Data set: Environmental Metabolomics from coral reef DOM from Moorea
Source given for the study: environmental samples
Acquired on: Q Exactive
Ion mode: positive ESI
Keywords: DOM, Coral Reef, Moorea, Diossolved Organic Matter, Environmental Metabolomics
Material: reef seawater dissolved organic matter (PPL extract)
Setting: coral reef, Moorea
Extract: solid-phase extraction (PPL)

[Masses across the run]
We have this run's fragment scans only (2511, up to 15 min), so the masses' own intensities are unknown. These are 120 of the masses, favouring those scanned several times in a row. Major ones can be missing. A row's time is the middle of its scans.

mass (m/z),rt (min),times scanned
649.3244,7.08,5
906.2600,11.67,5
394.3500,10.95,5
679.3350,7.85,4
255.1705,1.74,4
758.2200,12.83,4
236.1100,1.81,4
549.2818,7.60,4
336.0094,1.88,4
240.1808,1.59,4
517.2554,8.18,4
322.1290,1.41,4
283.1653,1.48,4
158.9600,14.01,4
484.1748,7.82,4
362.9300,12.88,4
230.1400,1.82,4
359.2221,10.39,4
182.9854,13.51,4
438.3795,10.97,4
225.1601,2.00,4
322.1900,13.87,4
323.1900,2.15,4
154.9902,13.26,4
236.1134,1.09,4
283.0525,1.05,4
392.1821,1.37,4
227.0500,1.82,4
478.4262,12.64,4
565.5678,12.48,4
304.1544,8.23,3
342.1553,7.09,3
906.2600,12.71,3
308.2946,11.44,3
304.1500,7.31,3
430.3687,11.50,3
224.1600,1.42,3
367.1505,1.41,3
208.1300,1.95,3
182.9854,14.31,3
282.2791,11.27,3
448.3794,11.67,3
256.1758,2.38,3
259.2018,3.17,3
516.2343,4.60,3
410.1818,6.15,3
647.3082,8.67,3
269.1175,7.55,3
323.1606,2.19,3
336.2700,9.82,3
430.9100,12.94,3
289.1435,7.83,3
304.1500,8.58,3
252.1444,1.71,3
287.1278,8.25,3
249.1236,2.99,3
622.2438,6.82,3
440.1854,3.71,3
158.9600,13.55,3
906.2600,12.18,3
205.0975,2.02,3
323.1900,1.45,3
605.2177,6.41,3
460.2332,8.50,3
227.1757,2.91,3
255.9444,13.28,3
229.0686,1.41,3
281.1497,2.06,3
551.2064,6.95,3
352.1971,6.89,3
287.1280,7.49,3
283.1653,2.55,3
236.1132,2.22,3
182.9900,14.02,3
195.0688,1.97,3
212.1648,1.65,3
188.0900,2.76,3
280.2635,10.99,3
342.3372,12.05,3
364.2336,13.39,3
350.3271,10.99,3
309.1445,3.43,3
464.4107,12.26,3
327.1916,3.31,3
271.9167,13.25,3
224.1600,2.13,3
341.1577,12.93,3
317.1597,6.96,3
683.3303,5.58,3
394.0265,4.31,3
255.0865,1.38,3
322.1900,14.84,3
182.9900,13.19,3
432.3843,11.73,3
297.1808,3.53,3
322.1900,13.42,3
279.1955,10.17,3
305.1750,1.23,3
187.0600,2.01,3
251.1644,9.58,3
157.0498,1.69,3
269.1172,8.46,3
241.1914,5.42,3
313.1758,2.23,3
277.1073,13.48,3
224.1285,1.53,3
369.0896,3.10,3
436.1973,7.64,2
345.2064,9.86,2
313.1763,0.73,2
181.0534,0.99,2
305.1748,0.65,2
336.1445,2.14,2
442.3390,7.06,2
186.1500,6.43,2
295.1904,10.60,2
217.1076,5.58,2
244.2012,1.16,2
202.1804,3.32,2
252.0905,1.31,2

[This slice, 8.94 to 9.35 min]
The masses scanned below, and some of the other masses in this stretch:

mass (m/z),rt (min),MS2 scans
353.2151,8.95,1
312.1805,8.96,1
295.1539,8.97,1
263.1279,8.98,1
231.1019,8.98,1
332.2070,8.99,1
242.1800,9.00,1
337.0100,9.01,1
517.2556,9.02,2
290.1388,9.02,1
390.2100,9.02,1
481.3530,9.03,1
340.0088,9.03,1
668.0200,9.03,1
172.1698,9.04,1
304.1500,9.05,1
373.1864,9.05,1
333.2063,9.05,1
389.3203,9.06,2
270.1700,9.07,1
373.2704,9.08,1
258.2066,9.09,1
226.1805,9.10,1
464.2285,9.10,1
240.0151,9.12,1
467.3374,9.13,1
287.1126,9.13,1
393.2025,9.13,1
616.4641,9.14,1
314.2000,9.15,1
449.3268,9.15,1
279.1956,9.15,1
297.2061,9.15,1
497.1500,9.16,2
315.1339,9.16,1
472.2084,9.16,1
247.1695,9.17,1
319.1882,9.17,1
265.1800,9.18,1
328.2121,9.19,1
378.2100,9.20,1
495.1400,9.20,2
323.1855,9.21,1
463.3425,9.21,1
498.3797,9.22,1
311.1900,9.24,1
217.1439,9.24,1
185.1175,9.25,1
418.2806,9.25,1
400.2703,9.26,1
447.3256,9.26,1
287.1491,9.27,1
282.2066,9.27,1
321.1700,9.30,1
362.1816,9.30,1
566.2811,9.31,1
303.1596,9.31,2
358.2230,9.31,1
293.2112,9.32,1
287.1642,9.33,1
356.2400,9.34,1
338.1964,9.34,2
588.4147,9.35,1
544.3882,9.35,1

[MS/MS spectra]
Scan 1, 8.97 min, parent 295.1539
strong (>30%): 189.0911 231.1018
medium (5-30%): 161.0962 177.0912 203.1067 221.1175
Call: Composition C16H23O5+; not identified further.
Assigned peaks: 161.0962 C11H13O+ loss of C5H10O4; 177.0912 C11H13O2+ loss of C5H10O3; 189.0911 C12H13O2+ loss of C4H10O3; 203.1067 C13H15O2+ loss of C3H8O3; 221.1175 C13H17O3+ loss of C3H6O2; 231.1018 C14H15O3+

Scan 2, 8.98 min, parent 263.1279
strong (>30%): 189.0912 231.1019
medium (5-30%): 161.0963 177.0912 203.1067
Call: Composition C15H19O4+; not identified further.
Assigned peaks: 161.0963 C11H13O+ loss of C4H6O3; 177.0912 C11H13O2+ loss of C4H6O2; 189.0912 C12H13O2+ loss of C3H6O2; 203.1067 C13H15O2+ loss of C2H4O2; 231.1019 C14H15O3+ loss of CH4O

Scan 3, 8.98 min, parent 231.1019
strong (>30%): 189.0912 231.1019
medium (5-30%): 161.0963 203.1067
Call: Composition C14H15O3+; not identified further.
Assigned peaks: 161.0963 C11H13O+ loss of C3H2O2; 189.0912 C12H13O2+ loss of C2H2O; 203.1067 C13H15O2+ loss of CO; 231.1019 C14H15O3+ precursor

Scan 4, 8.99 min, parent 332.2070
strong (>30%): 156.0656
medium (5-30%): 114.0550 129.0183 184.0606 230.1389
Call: Likely formula C16H29NO6 ([M+H]+, ion C16H30NO6+).
Assigned peaks: 114.0550 C5H8NO2+; 129.0183 C5H5O4+; 156.0656 C7H10NO3+ loss of C9H20O3; 230.1389 C11H20NO4+ loss of C5H10O2

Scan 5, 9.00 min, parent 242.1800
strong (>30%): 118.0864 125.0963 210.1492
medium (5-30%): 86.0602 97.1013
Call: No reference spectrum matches. Formula: undetermined.

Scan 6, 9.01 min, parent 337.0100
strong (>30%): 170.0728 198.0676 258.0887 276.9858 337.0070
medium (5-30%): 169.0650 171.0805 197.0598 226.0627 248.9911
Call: Best ion formula, uncertain: C15H14BrO4+.
Assigned peaks: 169.0650 C12H9O+ loss of C3H5BrO3; 170.0728 C12H10O+•; 171.0805 C12H11O+ loss of C3H3BrO3; 197.0598 C13H9O2+ loss of C2H5BrO2; 198.0676 C13H10O2+•; 248.9911 C12H10BrO+ loss of C3H4O3; 258.0887 C15H14O4+•; 276.9858 C13H10BrO2+ loss of C2H4O2; 337.0070 C15H14BrO4+ precursor

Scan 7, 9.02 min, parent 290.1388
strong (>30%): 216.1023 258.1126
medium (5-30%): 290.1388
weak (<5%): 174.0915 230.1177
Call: Likely formula C16H19NO4 ([M+H]+, ion C16H20NO4+).
Assigned peaks: 174.0915 C11H12NO+ loss of C5H8O3; 216.1023 C13H14NO2+ loss of C3H6O2; 230.1177 C14H16NO2+ loss of C2H4O2; 258.1126 C15H16NO3+ loss of CH4O; 290.1388 C16H20NO4+ precursor

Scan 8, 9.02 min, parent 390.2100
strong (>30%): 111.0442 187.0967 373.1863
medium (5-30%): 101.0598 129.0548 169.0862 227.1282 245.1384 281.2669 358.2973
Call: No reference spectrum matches. Formula: undetermined. Small ions: 129.0548 C6H9O3+, 111.0442 C6H7O2+, 101.0598 C5H9O2+.

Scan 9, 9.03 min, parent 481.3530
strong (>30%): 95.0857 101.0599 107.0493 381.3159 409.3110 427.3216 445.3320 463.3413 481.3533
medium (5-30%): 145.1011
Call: Composition C28H49O6+; not identified further. Class: Steroids and steroid derivatives.
Assigned peaks: 95.0857 C7H11+; 101.0599 C5H9O2+; 107.0493 C7H7O+; 145.1011 C11H13+; 381.3159 C27H41O+; 409.3110 C28H41O2+; 427.3216 C28H43O3+ loss of 3 H2O; 445.3320 C28H45O4+ loss of 2 H2O; 463.3413 C28H47O5+ loss of H2O; 481.3533 C28H49O6+ precursor

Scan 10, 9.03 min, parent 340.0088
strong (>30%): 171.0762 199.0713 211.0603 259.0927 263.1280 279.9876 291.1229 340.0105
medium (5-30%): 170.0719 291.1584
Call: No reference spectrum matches. Formula: undetermined. Precursor loses C2H4O2 to 279.9876.

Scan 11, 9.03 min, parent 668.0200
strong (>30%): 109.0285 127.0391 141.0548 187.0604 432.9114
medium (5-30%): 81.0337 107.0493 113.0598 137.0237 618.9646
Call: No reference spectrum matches. Formula: undetermined. Small ions: 141.0548 C7H9O3+, 127.0391 C6H7O3+, 113.0598 C6H9O2+, 109.0285 C6H5O2+, 107.0493 C7H7O+, 81.0337 C5H5O+.

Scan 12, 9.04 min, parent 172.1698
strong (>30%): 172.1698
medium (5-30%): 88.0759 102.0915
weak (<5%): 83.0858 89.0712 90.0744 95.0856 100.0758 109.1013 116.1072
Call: Likely formula C10H21NO ([M+H]+, ion C10H22NO+).
Assigned peaks: 83.0858 C6H11+ loss of C4H11NO; 88.0759 C4H10NO+ loss of C6H12; 95.0856 C7H11+; 100.0758 C5H10NO+ loss of C5H12; 102.0915 C5H12NO+ loss of C5H10; 109.1013 C8H13+; 116.1072 C6H14NO+ loss of C4H8; 172.1698 C10H22NO+ precursor
Candidates for C10H21NO [M+H]+, with the chance of each: Decanamide, CCCCCCCCCC(N)=O, p=0.20; not listed, p=0.80

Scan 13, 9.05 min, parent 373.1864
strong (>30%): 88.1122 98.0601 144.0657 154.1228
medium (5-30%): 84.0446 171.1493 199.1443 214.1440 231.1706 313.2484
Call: Composition C18H29O8+; not identified further. This scan alone may not settle the call. Much of the strong signal is not assigned to this ion.

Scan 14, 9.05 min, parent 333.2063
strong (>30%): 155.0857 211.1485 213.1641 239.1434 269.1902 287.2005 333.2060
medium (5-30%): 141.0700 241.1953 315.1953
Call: Likely formula C20H28O4 ([M+H]+, ion C20H29O4+).
Assigned peaks: 141.0700 C11H9+ loss of C9H20O4; 155.0857 C12H11+ loss of C8H18O4; 211.1485 C16H19+ loss of C4H10O4; 213.1641 C16H21+ loss of C4H8O4; 239.1434 C17H19O+; 241.1953 C18H25+ loss of C2H4O4; 269.1902 C19H25O+ loss of CH2O2 + H2O; 287.2005 C19H27O2+ loss of CH2O2; 315.1953 C20H27O3+ loss of H2O; 333.2060 C20H29O4+ precursor

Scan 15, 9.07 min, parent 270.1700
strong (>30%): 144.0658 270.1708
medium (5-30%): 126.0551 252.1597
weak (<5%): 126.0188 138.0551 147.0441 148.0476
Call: Composition C14H24NO4+; not identified further.
Assigned peaks: 126.0188 C5H4NO3+ loss of C9H20O; 126.0551 C6H8NO2+ loss of C8H16O2; 138.0551 C7H8NO2+ loss of C7H16O2; 144.0658 C6H10NO3+ loss of C8H14O; 147.0441 C9H7O2+; 252.1597 C14H22NO3+ loss of H2O; 270.1708 C14H24NO4+ precursor
Candidates for C14H23NO4 [M+H]+, with the chance of each: CCCCCCCC(=O)C1=C(O)C(CCO)NC1=O, p=0.34; not listed, p=0.66

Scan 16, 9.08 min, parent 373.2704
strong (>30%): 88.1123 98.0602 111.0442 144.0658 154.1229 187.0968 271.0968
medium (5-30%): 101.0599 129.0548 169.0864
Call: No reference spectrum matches. Formula candidates: C19H37N2O5+, score 0.57. Top candidate: [M+H]+ of C19H36N2O5. Assuming C19H37N2O5+: assigned product ions: 187.0968 C9H15O4+, 169.0864 C9H13O3+, 154.1229 C9H16NO+, 144.0658 C6H10NO3+, 129.0548 C6H9O3+, 111.0442 C6H7O2+, 101.0599 C5H9O2+, 98.0602 C5H8NO+, 88.1123 C5H14N+.

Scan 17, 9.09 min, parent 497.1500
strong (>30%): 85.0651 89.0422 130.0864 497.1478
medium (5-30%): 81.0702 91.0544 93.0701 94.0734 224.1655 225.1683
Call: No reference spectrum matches. Formula: undetermined. Small ions: 130.0864 C6H12NO2+, 93.0701 C7H9+, 91.0544 C7H7+, 85.0651 C5H9O+, 81.0702 C6H9+.

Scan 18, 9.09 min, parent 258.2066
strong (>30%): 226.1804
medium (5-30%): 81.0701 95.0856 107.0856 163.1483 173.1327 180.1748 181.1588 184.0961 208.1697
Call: Likely formula C14H27NO3 ([M+H]+, ion C14H28NO3+). Class: Fatty Acyls.
Assigned peaks: 81.0701 C6H9+ loss of C8H19NO3; 95.0856 C7H11+ loss of C7H17NO3; 107.0856 C8H11+; 163.1483 C12H19+; 173.1327 C13H17+; 180.1748 C12H22N+ loss of C2H6O3; 181.1588 C12H21O+ loss of C2H7NO2; 208.1697 C13H22NO+; 226.1804 C13H24NO2+ loss of CH4O
Candidates for C14H27NO3 [M+H]+, with the chance of each: COC(=O)CCCCCCCCCCCC(N)=O (in silico), p=0.09; 14-amino-14-oxotetradecanoic acid, NC(=O)CCCCCCCCCCCCC(=O)O (in silico), p=0.03; not listed, p=0.88

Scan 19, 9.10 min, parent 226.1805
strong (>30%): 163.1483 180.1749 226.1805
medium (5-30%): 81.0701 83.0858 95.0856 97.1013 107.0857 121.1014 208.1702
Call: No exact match. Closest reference: Brassylic acid, O=C(O)CCCCCCCCCCCC(=O)O ([M+H-H2O]+ 227.1642), shifted by -0.9840 (+HN -O). Ion formula C13H24NO2+. Probably O replaced by NH (such as acid to amide); the site is not known. The formula is firmer than the structure.
Assigned peaks: 81.0701 C6H9+ loss of C7H15NO2; 83.0858 C6H11+ loss of C7H13NO2; 95.0856 C7H11+ loss of C6H13NO2; 97.1013 C7H13+ loss of C6H11NO2; 107.0857 C8H11+ loss of C5H13NO2; 121.1014 C9H13+ loss of C4H11NO2; 163.1483 C12H19+ loss of CH5NO2; 180.1749 C12H22N+ loss of CH2O2; 208.1702 C13H22NO+ loss of H2O; 226.1805 C13H24NO2+ precursor

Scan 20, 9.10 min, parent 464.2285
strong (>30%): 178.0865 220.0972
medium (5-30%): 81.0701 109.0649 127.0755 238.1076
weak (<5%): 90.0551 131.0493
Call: Composition C24H34NO8+; not identified further.
Assigned peaks: 81.0701 C6H9+; 90.0551 C3H8NO2+; 109.0649 C7H9O+; 127.0755 C7H11O2+; 131.0493 C9H7O+; 178.0865 C10H12NO2+; 220.0972 C12H14NO3+; 238.1076 C12H16NO4+

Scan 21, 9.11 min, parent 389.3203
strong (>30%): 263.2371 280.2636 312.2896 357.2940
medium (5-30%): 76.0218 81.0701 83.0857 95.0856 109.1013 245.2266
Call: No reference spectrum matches. Formula candidates: C21H45N2O2S+, score 0.18. Precursor loses CH4O to 357.2940. Small ions: 109.1013 C8H13+, 95.0856 C7H11+, 83.0857 C6H11+, 81.0701 C6H9+.

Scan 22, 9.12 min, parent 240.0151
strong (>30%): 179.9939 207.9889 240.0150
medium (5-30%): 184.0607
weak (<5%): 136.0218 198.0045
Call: [M+H]+ of C10H9NO2S2, probably methyl 2-(1,3-benzothiazol-2-ylsulfanyl)acetate, COC(=O)CSc1nc2ccccc2s1.
Assigned peaks: 136.0218 C7H6NS+ loss of C3H4O2S; 179.9939 C8H6NS2+ loss of C2H4O2; 198.0045 C8H8NOS2+ loss of C2H2O; 207.9889 C9H6NOS2+ loss of CH4O; 240.0150 C10H10NO2S2+ precursor
Candidates for C10H9NO2S2 [M+H]+, with the chance of each: methyl 2-(1,3-benzothiazol-2-ylsulfanyl)acetate, COC(=O)CSc1nc2ccccc2s1, p=0.80; not listed, p=0.20

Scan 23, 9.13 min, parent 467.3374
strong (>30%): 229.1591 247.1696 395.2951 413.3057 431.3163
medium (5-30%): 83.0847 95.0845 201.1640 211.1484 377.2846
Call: Composition C27H47O6+; not identified further. Class: Steroids and steroid derivatives.
Assigned peaks: 83.0847 C6H11+; 201.1640 C15H21+; 211.1484 C16H19+; 229.1591 C16H21O+; 247.1696 C16H23O2+; 377.2846 C27H37O+; 395.2951 C27H39O2+; 413.3057 C27H41O3+ loss of 3 H2O; 431.3163 C27H43O4+ loss of 2 H2O

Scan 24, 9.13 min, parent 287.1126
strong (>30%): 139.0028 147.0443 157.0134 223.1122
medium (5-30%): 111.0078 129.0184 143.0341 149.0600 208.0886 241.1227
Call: Composition C13H19O7+; not identified further. Class: Carboxylic acids and derivatives.
Assigned peaks: 111.0078 C5H3O3+ loss of C8H16O4; 129.0184 C5H5O4+ loss of C8H14O3; 143.0341 C6H7O4+ loss of C7H12O3; 147.0443 C9H7O2+; 149.0600 C9H9O2+ loss of C4H10O5; 157.0134 C6H5O5+ loss of C7H14O2

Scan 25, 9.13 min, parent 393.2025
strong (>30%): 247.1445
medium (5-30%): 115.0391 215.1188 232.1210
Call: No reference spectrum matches. Formula candidates: C20H29N2O6+, score 0.72. Top candidate: [M+H]+ of C20H28N2O6. Assuming C20H29N2O6+: assigned product ions: 247.1445 C14H19N2O2+, 215.1188 C13H15N2O+, 115.0391 C5H7O3+. Precursor loses C6H10O4 to 247.1445.

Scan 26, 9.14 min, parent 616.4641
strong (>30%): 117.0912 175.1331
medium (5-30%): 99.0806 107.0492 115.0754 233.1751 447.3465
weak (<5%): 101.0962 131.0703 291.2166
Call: PPG (10), CC(O)COC(C)COC(C)COC(C)COC(C)COC(C)COC(C)COC(C)COC(C)COC(C)CO or a close isomer (C30H62O11, [M+NH4]+). Class: Organooxygen compounds.
Assigned peaks: 99.0806 C6H11O+; 101.0962 C6H13O+; 107.0492 C7H7O+; 115.0754 C6H11O2+; 117.0912 C6H13O2+; 131.0703 C6H11O3+; 175.1331 C9H19O3+; 233.1751 C12H25O4+; 291.2166 C15H31O5+
Candidates for C30H62O11 [M+NH4]+, with the chance of each: PPG (10), CC(O)COC(C)COC(C)COC(C)COC(C)COC(C)COC(C)COC(C)COC(C)COC(C)CO, p=0.47; CC(O)COC(C)COC(C)COC(C)COC(C)COCC(C)OCC(C)OCC(C)OCC(C)OCC(C)O, p=0.10; not listed, p=0.43

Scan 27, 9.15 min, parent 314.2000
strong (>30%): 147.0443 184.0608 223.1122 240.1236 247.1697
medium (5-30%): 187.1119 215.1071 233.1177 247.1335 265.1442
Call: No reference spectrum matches. Formula: undetermined.

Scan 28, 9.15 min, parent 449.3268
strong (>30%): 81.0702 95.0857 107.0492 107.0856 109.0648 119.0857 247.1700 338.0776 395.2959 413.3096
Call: Best ion formula, uncertain: C27H45O5+.
Assigned peaks: 81.0702 C6H9+; 95.0857 C7H11+; 107.0492 C7H7O+; 107.0856 C8H11+; 109.0648 C7H9O+; 119.0857 C9H11+; 247.1700 C16H23O2+; 395.2959 C27H39O2+ loss of 3 H2O
Candidates for C27H44O5 [M+H]+, with the chance of each: 2-Deoxyecdysone, CC(C(O)CCC(C)(C)O)C1CCC2(O)C3=CC(=O)C4CC(O)CCC4(C)C3CCC12C, p=0.18; 22-Deoxyecdysone, CC(CCCC(C)(C)O)C1CCC2(O)C3=CC(=O)C4CC(O)C(O)CC4(C)C3CCC12C, p=0.09; CC(C(O)CCC(C)(C)O)C1CCC2C3=CC(=O)C4CC(O)C(O)CC4(C)C3CCC21C, p=0.03; not listed, p=0.70

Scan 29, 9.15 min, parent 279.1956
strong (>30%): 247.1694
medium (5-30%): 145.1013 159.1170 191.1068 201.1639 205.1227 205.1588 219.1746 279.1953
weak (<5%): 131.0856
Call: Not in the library, but it fragments like Methyl jasmonate (CCC=CCC1C(=O)CCC1CC(=O)OC) offset by +54.0470 = +C4H6. Likely C17H26O3, observed as [M+H]+. The formula is firmer than the structure.
Assigned peaks: 131.0856 C10H11+ loss of C7H16O3; 145.1013 C11H13+ loss of C6H14O3; 159.1170 C12H15+ loss of C5H12O3; 191.1068 C12H15O2+ loss of C5H12O; 201.1639 C15H21+ loss of C2H6O3; 205.1227 C13H17O2+ loss of C4H10O; 205.1588 C14H21O+ loss of C3H6O2; 219.1746 C15H23O+ loss of C2H4O2; 247.1694 C16H23O2+ loss of CH4O; 279.1953 C17H27O3+ precursor

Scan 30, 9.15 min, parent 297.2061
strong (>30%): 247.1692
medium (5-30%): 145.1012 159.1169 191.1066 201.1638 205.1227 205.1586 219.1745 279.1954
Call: Composition C17H29O4+; not identified further.
Assigned peaks: 145.1012 C11H13+; 159.1169 C12H15+; 201.1638 C15H21+; 205.1586 C14H21O+ loss of C3H8O3; 219.1745 C15H23O+ loss of C2H6O3; 247.1692 C16H23O2+; 279.1954 C17H27O3+ loss of H2O

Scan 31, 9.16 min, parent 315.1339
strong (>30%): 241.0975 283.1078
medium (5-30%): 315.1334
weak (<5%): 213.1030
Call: Likely formula C17H18N2O4 ([M+H]+, ion C17H19N2O4+).
Assigned peaks: 213.1030 C13H13N2O+ loss of C4H6O3; 241.0975 C14H13N2O2+ loss of C3H6O2; 283.1078 C16H15N2O3+ loss of CH4O; 315.1334 C17H19N2O4+ precursor

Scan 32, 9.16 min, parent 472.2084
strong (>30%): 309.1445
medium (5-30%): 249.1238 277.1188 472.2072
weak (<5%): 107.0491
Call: Best ion formula, uncertain: C24H30N3O7+.
Assigned peaks: 107.0491 C7H7O+; 249.1238 C13H17N2O3+; 277.1188 C14H17N2O4+ loss of C10H13NO3; 309.1445 C15H21N2O5+ loss of C9H9NO2; 472.2072 C24H30N3O7+ precursor

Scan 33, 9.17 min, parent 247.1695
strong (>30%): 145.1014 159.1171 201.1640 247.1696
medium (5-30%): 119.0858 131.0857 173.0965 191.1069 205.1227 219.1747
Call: Composition C16H23O2+; not identified further.
Assigned peaks: 119.0858 C9H11+ loss of C7H12O2; 131.0857 C10H11+ loss of C6H12O2; 145.1014 C11H13+ loss of C5H10O2; 159.1171 C12H15+ loss of C4H8O2; 173.0965 C12H13O+ loss of C4H10O; 191.1069 C12H15O2+ loss of C4H8; 201.1640 C15H21+ loss of CH2O2; 205.1227 C13H17O2+ loss of C3H6; 219.1747 C15H23O+ loss of CO; 247.1696 C16H23O2+ precursor

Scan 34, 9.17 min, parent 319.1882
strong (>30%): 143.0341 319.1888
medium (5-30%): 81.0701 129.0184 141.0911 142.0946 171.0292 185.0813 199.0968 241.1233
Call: Best ion formula, uncertain: C17H28NaO4+.
Assigned peaks: 81.0701 C6H9+; 129.0184 C5H5O4+ loss of C12H23Na; 141.0911 C8H13O2+ loss of C9H15NaO2; 143.0341 C6H7O4+ loss of C11H21Na; 185.0813 C9H13O4+ loss of C8H15Na; 199.0968 C10H15O4+ loss of C7H13Na; 319.1888 C17H28NaO4+ precursor

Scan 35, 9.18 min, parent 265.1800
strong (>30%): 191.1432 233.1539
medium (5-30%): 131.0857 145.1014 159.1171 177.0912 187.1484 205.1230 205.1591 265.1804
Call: Likely formula C16H24O3 ([M+H]+, ion C16H25O3+).
Assigned peaks: 131.0857 C10H11+ loss of C6H14O3; 145.1014 C11H13+ loss of C5H12O3; 159.1171 C12H15+ loss of C4H10O3; 177.0912 C11H13O2+ loss of C5H12O; 187.1484 C14H19+ loss of C2H6O3; 191.1432 C13H19O+ loss of C3H6O2; 205.1230 C13H17O2+ loss of C3H8O; 205.1591 C14H21O+ loss of C2H4O2; 233.1539 C15H21O2+ loss of CH4O; 265.1804 C16H25O3+ precursor

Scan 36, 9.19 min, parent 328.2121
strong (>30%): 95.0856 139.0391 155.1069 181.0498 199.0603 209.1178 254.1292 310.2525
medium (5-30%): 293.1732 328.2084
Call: Likely formula C17H26O5 ([M+NH4]+, ion C17H30NO5+).
Assigned peaks: 95.0856 C7H11+; 139.0391 C7H7O3+ loss of C10H23NO2; 155.1069 C9H15O2+ loss of C8H15NO3; 199.0603 C9H11O5+ loss of C8H19N; 209.1178 C12H17O3+ loss of C5H13NO2; 328.2084 C17H30NO5+ precursor

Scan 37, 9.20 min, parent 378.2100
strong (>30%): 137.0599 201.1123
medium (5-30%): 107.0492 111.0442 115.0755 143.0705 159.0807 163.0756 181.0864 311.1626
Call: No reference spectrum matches. Formula candidates: C15H33NNaO8+, score 0.08. Small ions: 143.0705 C7H11O3+, 115.0755 C6H11O2+, 111.0442 C6H7O2+, 107.0492 C7H7O+.

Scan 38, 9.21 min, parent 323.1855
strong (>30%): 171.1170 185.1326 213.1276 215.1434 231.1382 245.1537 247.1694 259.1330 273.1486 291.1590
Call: Likely formula C18H26O5 ([M+H]+, ion C18H27O5+).
Assigned peaks: 171.1170 C13H15+ loss of C5H12O5; 185.1326 C14H17+ loss of C4H10O5; 213.1276 C15H17O+; 215.1434 C15H19O+ loss of C3H8O4; 231.1382 C15H19O2+ loss of C3H8O3; 245.1537 C16H21O2+ loss of C2H6O3; 247.1694 C16H23O2+ loss of C2H4O3; 259.1330 C16H19O3+; 273.1486 C17H21O3+; 291.1590 C17H23O4+ loss of CH4O

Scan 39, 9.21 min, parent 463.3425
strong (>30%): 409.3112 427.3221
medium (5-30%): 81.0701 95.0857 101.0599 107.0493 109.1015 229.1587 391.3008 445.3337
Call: Composition C28H47O5+; not identified further.
Assigned peaks: 81.0701 C6H9+; 95.0857 C7H11+; 101.0599 C5H9O2+; 107.0493 C7H7O+; 109.1015 C8H13+; 229.1587 C16H21O+; 391.3008 C28H39O+; 409.3112 C28H41O2+ loss of 3 H2O; 427.3221 C28H43O3+ loss of 2 H2O

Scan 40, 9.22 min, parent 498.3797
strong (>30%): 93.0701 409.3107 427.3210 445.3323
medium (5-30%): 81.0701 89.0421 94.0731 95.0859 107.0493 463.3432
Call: Likely formula C28H48O6 ([M+NH4]+, ion C28H52NO6+).
Assigned peaks: 81.0701 C6H9+; 93.0701 C7H9+; 95.0859 C7H11+; 107.0493 C7H7O+; 409.3107 C28H41O2+; 427.3210 C28H43O3+; 445.3323 C28H45O4+ loss of 2 H2O + NH3; 463.3432 C28H47O5+ loss of H2O + NH3

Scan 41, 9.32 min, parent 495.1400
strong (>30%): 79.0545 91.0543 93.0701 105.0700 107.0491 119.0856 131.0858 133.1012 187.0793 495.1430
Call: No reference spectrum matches. Formula: undetermined. Small ions: 133.1012 C10H13+, 131.0858 C10H11+, 119.0856 C9H11+, 107.0491 C7H7O+, 105.0700 C8H9+, 93.0701 C7H9+, 91.0543 C7H7+, 79.0545 C6H7+.

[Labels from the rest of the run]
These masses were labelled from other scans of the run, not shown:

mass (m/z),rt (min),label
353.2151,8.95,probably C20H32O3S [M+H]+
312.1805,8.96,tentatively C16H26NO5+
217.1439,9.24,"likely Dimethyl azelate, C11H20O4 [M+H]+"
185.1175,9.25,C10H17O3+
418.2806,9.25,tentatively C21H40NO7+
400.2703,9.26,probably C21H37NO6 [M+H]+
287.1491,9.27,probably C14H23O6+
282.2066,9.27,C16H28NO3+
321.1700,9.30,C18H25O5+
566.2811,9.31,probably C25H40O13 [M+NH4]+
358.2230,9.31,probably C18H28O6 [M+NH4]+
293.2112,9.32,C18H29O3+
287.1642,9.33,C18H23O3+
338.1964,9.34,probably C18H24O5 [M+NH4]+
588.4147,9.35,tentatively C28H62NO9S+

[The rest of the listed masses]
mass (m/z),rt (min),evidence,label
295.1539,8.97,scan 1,C16H23O5+
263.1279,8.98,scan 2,C15H19O4+
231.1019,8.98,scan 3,C14H15O3+
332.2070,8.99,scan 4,probably C16H29NO6 [M+H]+
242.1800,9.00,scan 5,unknown
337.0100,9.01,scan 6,tentatively C15H14BrO4+
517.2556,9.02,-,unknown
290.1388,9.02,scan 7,probably C16H19NO4 [M+H]+
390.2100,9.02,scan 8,unknown
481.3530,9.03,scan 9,C28H49O6+
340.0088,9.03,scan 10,unknown
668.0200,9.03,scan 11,unknown
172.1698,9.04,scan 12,probably C10H21NO [M+H]+
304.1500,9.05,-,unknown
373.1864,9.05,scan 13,probably C18H29O8+ (the spectrum may be mixed)
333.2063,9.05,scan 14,probably C20H28O4 [M+H]+
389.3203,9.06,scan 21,unknown
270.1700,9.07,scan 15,C14H24NO4+
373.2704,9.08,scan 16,unknown
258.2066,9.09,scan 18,probably C14H27NO3 [M+H]+
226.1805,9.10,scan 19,C13H24NO2+
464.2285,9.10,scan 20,C24H34NO8+
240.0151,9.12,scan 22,"likely methyl 2-(1,3-benzothiazol-2-ylsulfanyl)acetate, C10H9NO2S2 [M+H]+, usually a lab contaminant"
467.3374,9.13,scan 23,C27H47O6+
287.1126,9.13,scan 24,C13H19O7+
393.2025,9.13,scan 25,unknown
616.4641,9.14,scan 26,"PPG (10) or an isomer, C30H62O11 [M+NH4]+, usually a lab contaminant"
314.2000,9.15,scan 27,unknown
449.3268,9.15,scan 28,tentatively C27H45O5+
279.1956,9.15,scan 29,probably C17H26O3 [M+H]+
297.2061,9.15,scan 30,C17H29O4+
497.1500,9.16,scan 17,unknown
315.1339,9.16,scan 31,probably C17H18N2O4 [M+H]+
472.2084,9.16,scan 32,tentatively C24H30N3O7+
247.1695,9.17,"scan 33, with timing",probably [M+H-H2O]+ of the molecule that gives 265.1800 (C16H24O3)
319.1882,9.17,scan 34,tentatively C17H28NaO4+
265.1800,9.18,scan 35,probably C16H24O3 [M+H]+
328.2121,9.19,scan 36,probably C17H26O5 [M+NH4]+
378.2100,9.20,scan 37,unknown
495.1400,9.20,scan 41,unknown
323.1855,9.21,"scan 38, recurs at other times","probably C18H26O5 [M+H]+ (perhaps background, or a peak's tail)"
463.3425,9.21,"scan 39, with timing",probably [M+H-H2O]+ of the molecule that gives 498.3797 (C28H48O6)
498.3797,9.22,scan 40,probably C28H48O6 [M+NH4]+
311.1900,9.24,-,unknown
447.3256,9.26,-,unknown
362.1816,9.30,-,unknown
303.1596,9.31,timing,probably [M+H-H2O]+ of the molecule that gives 338.1964 (C18H24O5)
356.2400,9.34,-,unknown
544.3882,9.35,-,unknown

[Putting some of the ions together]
- At 9.18 min, 2 masses probably come from one molecule, C16H24O3: 265.1800 [M+H]+ and 247.1695 [M+H-H2O]+.
- At 9.22 min, 2 masses probably come from one molecule, C28H48O6: 498.3797 [M+NH4]+ and 463.3425 [M+H-H2O]+.
- At 9.34 min, 2 masses probably come from one molecule, C18H24O5: 338.1964 [M+NH4]+ and 303.1596 [M+H-H2O]+.